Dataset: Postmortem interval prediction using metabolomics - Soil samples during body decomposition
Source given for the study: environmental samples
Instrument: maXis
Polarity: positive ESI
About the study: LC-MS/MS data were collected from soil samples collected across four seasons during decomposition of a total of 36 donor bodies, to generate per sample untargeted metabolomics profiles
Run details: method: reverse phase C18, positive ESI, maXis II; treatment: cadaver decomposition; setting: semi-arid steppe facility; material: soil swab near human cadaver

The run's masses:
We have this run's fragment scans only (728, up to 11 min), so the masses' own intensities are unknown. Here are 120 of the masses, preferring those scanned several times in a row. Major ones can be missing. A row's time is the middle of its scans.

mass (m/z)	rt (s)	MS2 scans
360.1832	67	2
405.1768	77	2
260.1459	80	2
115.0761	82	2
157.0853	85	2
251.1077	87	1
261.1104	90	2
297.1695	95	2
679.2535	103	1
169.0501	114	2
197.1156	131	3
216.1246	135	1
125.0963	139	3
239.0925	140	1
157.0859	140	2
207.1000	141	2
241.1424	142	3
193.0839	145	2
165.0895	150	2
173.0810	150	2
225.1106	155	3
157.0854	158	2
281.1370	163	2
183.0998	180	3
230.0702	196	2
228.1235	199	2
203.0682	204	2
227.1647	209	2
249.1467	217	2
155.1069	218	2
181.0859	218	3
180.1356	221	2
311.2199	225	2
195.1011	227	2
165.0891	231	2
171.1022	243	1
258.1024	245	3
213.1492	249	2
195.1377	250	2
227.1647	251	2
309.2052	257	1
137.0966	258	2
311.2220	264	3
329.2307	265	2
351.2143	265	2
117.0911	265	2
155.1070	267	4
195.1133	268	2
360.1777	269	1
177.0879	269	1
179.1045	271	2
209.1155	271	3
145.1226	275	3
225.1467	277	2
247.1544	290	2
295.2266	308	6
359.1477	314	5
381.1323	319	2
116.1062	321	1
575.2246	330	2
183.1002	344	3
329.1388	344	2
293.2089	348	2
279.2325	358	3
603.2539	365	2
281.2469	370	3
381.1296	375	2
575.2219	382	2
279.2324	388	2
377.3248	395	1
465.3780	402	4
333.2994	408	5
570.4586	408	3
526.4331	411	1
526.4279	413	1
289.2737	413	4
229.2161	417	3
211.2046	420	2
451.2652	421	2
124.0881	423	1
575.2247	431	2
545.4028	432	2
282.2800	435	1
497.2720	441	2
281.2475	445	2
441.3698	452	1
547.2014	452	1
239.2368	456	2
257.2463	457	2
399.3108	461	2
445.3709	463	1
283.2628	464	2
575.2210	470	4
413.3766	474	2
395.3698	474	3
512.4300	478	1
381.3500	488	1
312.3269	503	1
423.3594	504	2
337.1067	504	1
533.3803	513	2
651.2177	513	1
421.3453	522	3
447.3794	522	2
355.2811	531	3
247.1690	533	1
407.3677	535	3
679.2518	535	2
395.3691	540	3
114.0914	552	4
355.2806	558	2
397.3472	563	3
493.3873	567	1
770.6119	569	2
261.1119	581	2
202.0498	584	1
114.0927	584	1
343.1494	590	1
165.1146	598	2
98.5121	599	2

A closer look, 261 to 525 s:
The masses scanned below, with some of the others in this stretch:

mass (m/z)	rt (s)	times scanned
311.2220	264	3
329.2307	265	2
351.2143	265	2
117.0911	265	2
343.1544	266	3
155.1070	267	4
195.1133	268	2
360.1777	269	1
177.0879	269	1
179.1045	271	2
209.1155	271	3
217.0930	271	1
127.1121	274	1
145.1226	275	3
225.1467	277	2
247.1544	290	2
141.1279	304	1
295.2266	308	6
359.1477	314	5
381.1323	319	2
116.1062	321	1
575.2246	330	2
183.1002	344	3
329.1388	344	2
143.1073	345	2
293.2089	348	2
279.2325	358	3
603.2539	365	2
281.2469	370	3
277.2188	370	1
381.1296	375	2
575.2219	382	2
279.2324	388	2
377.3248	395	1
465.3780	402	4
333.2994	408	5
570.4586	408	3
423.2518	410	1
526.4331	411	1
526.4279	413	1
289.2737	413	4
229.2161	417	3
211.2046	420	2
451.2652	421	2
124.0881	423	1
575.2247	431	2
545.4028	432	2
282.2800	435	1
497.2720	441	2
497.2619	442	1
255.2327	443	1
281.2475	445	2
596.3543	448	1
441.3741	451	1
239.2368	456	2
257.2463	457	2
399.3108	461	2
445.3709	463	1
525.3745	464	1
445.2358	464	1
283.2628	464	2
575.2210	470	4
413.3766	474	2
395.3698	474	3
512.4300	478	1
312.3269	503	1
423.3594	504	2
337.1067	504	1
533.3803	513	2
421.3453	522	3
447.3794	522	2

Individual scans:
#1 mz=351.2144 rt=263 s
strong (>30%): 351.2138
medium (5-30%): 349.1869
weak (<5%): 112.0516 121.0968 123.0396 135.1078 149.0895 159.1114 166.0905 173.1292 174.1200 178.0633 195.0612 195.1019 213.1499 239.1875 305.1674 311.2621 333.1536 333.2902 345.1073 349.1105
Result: Tentative composition C18H32NaO5+. This ion alone may not settle the call.

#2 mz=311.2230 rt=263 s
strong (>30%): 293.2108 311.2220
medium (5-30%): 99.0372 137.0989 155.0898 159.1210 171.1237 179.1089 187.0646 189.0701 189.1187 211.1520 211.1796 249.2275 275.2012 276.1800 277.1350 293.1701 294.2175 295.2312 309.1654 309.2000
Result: Tentative composition C18H31O4+. Some main peaks are unassigned, so the spectrum may be mixed.

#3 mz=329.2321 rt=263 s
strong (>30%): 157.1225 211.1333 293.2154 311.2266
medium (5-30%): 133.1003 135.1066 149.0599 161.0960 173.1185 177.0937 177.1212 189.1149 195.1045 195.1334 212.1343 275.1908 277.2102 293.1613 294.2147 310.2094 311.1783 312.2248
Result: Tentative composition C18H33O5+. A better scan would help confirm this.

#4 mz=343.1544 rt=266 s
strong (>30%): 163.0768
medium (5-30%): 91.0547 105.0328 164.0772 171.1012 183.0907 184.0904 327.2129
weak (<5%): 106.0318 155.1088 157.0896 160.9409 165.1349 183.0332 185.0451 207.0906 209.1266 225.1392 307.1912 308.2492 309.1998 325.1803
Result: Tentatively Di(propylene glycol) dibenzoate, CC(COCC(C)OC(=O)c1ccccc1)OC(=O)c1ccccc1 (C20H22O5, [M+H]+). Confidence 0.67.
Ranked candidates for C20H22O5 [M+H]+:
Di(propylene glycol) dibenzoate, CC(COCC(C)OC(=O)c1ccccc1)OC(=O)c1ccccc1: 67%
2-(2-benzoyloxypropoxy)propyl benzoate, CC(COC(=O)c1ccccc1)OCC(C)OC(=O)c1ccccc1: 4%
not listed: 29%
Annotated peaks:
91.0547 C7H7+
105.0328 C7H5O+
163.0768 C10H11O2+
171.1012 C9H15O3+

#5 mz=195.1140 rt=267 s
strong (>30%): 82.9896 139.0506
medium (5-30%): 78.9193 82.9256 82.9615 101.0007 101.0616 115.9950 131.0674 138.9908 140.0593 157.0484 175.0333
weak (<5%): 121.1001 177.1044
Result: C8H20O3P+; most likely C8H19O3P as [M+H]+. No structure assigned. Confidence 0.82.
Ranked candidates for C8H19O3P [M+H]+:
dibutyl hydrogen phosphite, CCCCOP(O)OCCCC: 14%
not listed: 86%
Annotated peaks:
82.9896 H4O3P+
139.0506 C4H12O3P+

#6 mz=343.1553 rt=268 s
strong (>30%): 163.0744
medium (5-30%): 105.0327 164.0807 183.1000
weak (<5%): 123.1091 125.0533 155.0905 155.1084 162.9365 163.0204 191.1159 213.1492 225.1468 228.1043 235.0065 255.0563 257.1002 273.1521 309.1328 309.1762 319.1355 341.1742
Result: [M+H]+ of C20H22O5, probably Di(propylene glycol) dibenzoate, CC(COCC(C)OC(=O)c1ccccc1)OC(=O)c1ccccc1. Confidence 0.83.
Ranked candidates for C20H22O5 [M+H]+:
Di(propylene glycol) dibenzoate, CC(COCC(C)OC(=O)c1ccccc1)OC(=O)c1ccccc1: 83%
not listed: 17%
Annotated peaks:
105.0327 C7H5O+ benzoyl
163.0744 C10H11O2+ (*CC(C)OC(=O)c1ccccc1)
183.1000 C10H15O3+

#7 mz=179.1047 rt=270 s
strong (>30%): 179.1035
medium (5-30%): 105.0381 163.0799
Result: The ion is C9H16NaO2+. This ion alone may not settle the call.

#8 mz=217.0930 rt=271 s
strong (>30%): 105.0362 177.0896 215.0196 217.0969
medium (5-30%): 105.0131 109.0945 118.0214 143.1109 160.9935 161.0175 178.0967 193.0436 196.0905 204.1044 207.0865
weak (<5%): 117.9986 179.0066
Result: Tentative composition C8H19NaO3P+. This ion alone may not settle the call. Some main peaks are unassigned, so the spectrum may be mixed.

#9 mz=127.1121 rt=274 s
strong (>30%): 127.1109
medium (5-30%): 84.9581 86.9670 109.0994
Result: Tentative composition C8H15O+.

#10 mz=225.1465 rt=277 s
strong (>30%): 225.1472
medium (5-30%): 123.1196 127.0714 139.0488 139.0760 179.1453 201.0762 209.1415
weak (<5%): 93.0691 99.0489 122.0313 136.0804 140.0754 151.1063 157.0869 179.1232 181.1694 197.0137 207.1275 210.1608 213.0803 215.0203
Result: Tentative composition C13H21O3+. This ion alone may not settle the call.

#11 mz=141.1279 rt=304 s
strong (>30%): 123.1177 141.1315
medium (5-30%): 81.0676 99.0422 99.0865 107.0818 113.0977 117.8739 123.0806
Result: Losses from the precursor: H2O to 123.1177, C2H4 to 113.0977. By mass alone: 123.1177 C9H15+, 113.0977 C7H13O+.

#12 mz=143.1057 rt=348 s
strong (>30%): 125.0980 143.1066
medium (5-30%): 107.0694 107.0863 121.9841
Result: C8H15O2+; most likely C8H14O2 as [M+H]+. No structure assigned.

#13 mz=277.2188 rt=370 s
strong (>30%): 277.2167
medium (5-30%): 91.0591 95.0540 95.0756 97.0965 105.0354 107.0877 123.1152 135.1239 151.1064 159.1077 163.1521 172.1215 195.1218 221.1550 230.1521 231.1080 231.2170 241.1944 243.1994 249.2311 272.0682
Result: Tentative composition C18H29O2+. A better scan would help confirm this.

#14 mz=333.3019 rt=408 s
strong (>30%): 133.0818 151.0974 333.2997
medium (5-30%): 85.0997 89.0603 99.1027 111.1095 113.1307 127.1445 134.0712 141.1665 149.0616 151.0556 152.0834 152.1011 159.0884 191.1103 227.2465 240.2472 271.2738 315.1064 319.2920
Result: Tentative composition C19H41O4+. A better scan would help confirm this.

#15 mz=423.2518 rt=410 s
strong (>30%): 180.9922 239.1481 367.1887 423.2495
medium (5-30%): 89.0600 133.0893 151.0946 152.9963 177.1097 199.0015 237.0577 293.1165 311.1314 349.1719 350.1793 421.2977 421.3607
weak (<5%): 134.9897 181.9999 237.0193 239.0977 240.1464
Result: Tentative composition C20H40O7P+. A better scan would help confirm this.

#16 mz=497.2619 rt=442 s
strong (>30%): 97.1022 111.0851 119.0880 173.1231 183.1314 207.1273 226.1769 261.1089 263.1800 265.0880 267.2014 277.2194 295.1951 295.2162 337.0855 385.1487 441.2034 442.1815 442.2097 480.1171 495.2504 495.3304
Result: Losses from the precursor: C4H8 to 441.2034. By mass alone: 97.1022 C7H13+.

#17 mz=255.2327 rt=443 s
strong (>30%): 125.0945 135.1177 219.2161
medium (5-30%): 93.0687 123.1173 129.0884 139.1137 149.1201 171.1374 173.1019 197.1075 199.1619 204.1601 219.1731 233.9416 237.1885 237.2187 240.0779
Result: Tentative composition C16H31O2+. A better scan would help confirm this. Some main peaks are unassigned, so the spectrum may be mixed.

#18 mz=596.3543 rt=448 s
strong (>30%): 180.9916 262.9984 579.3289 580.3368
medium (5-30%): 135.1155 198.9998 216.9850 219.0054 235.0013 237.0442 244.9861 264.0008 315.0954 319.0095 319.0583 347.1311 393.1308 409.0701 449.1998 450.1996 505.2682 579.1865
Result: Tentative composition C28H55NO10P+. Confidence 0.55.
Annotated peaks:
135.1155 C10H15+
198.9998 C4H8O7P+
244.9861 C8H6O7P+
579.3289 C28H52O10P+

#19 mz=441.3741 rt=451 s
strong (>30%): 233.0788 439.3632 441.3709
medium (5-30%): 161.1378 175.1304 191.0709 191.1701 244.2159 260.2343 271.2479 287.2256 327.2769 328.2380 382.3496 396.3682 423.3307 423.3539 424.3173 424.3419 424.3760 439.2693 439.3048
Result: Tentative composition C30H49O2+. A better scan would help confirm this. Some main peaks are unassigned, so the spectrum may be mixed.

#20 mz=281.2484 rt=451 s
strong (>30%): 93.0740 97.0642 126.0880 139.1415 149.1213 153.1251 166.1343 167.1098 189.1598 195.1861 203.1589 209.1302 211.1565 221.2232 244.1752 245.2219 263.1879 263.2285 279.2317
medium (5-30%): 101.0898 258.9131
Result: Tentative composition C18H33O2+. A better scan would help confirm this. Some main peaks are unassigned, so the spectrum may be mixed.

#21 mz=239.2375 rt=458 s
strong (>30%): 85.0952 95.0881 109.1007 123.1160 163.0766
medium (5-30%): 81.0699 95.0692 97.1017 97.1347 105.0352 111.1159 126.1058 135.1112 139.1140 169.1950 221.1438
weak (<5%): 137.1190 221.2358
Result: The ion is C16H31O+. A better scan would help confirm this. Some main peaks are unassigned, so the spectrum may be mixed.

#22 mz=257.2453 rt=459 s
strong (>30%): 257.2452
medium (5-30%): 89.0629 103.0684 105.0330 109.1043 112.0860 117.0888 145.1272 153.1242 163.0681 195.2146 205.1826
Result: The ion is C16H33O2+. A better scan would help confirm this.

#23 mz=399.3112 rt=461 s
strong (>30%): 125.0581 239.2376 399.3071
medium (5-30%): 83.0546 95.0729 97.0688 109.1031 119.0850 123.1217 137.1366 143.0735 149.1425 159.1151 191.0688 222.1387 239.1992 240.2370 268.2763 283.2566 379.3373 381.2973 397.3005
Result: The ion is C23H43O5+. A better scan would help confirm this.

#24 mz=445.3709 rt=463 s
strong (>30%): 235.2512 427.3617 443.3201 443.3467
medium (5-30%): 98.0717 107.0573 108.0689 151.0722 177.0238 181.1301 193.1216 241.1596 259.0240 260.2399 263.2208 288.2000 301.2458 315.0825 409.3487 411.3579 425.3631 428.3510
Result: Tentative composition C29H49O3+. A better scan would help confirm this.

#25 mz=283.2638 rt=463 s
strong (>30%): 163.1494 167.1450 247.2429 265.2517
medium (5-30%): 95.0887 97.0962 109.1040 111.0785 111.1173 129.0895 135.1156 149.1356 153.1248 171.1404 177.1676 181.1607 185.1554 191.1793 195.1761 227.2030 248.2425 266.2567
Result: C18H35O2+; most likely C18H34O2 as [M+H]+. No structure assigned. Confidence 0.80.
Annotated peaks:
111.1173 C8H15+
129.0895 C7H13O2+
135.1156 C10H15+
167.1450 C11H19O+
181.1607 C12H21O+
185.1554 C11H21O2+
195.1761 C13H23O+
227.2030 C14H27O2+
247.2429 C18H31+
265.2517 C18H33O+

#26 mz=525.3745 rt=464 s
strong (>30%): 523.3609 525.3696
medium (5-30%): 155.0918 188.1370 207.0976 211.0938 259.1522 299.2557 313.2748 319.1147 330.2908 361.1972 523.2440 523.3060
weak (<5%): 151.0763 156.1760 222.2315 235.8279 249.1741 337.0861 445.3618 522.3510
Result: By mass alone: 156.1760 C10H22N+.

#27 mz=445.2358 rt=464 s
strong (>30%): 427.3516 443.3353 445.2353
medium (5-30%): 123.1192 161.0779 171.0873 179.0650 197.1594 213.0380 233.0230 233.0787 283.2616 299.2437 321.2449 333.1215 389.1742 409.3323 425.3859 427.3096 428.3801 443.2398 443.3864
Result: Losses from the precursor: C4H8 to 389.1742.

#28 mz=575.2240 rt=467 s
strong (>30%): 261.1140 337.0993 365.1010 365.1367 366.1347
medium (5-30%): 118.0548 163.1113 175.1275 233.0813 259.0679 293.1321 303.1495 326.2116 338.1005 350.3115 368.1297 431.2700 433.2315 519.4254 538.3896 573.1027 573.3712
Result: C31H36NaO9+; most likely C31H36O9 as [M+Na]+. No structure assigned. A better scan would help confirm this. Confidence 0.72.
Annotated peaks:
163.1113 C11H15O+
233.0813 C13H13O4+
261.1140 C15H17O4+

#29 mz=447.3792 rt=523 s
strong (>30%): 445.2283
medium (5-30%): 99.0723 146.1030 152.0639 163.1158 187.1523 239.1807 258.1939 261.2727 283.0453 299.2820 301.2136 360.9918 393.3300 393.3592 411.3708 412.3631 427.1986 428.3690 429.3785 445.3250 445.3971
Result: Tentative composition C29H51O3+. A better scan would help confirm this. Some main peaks are unassigned, so the spectrum may be mixed.

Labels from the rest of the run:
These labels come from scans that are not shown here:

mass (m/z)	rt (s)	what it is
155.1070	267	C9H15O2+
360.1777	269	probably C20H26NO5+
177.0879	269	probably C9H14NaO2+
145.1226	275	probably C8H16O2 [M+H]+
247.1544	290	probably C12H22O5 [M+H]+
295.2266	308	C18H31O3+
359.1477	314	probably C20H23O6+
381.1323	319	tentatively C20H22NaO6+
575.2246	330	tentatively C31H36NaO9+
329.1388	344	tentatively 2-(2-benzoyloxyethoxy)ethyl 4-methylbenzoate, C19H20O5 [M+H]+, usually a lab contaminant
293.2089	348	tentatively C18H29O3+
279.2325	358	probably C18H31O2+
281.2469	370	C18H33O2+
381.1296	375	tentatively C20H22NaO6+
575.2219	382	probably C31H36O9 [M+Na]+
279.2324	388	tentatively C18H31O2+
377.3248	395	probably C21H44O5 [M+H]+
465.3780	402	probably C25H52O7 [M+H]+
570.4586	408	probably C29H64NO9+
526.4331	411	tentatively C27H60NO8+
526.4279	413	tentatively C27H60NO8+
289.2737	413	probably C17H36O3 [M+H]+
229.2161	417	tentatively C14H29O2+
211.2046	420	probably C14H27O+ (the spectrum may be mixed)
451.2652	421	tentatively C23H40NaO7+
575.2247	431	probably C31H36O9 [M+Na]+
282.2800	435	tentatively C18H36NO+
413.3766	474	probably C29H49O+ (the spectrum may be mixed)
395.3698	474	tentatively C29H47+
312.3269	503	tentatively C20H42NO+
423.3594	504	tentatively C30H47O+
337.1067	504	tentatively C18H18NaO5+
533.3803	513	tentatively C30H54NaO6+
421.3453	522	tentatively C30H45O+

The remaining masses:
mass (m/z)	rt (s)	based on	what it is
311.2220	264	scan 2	tentatively C18H31O4+ (the spectrum may be mixed)
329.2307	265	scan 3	tentatively C18H33O5+
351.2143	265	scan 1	tentatively C18H32NaO5+
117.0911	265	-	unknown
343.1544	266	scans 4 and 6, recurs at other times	likely Di(propylene glycol) dibenzoate, C20H22O5 [M+H]+, usually a lab contaminant (perhaps background, or a peak's tail)
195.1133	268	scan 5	probably C8H19O3P [M+H]+
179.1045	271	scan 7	probably C9H16NaO2+
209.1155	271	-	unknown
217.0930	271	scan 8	tentatively C8H19NaO3P+ (the spectrum may be mixed)
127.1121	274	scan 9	tentatively C8H15O+
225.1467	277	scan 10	tentatively C13H21O3+
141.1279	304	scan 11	unknown
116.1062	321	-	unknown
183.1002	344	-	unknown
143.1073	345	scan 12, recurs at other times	probably C8H14O2 [M+H]+ (perhaps background, or a peak's tail)
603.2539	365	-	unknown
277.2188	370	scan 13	tentatively C18H29O2+
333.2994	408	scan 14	tentatively C19H41O4+
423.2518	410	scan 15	tentatively C20H40O7P+
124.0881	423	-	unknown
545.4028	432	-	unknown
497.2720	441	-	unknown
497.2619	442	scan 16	unknown
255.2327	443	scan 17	tentatively C16H31O2+ (the spectrum may be mixed)
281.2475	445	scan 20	tentatively C18H33O2+ (the spectrum may be mixed)
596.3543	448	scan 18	tentatively C28H55NO10P+
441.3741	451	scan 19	tentatively C30H49O2+ (the spectrum may be mixed)
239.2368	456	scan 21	probably C16H31O+ (the spectrum may be mixed)
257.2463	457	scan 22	probably C16H33O2+
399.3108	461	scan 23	probably C23H43O5+
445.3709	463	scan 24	tentatively C29H49O3+
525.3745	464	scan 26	unknown
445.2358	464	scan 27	unknown
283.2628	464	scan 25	probably C18H34O2 [M+H]+
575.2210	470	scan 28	probably C31H36O9 [M+Na]+
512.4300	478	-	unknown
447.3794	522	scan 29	tentatively C29H51O3+ (the spectrum may be mixed)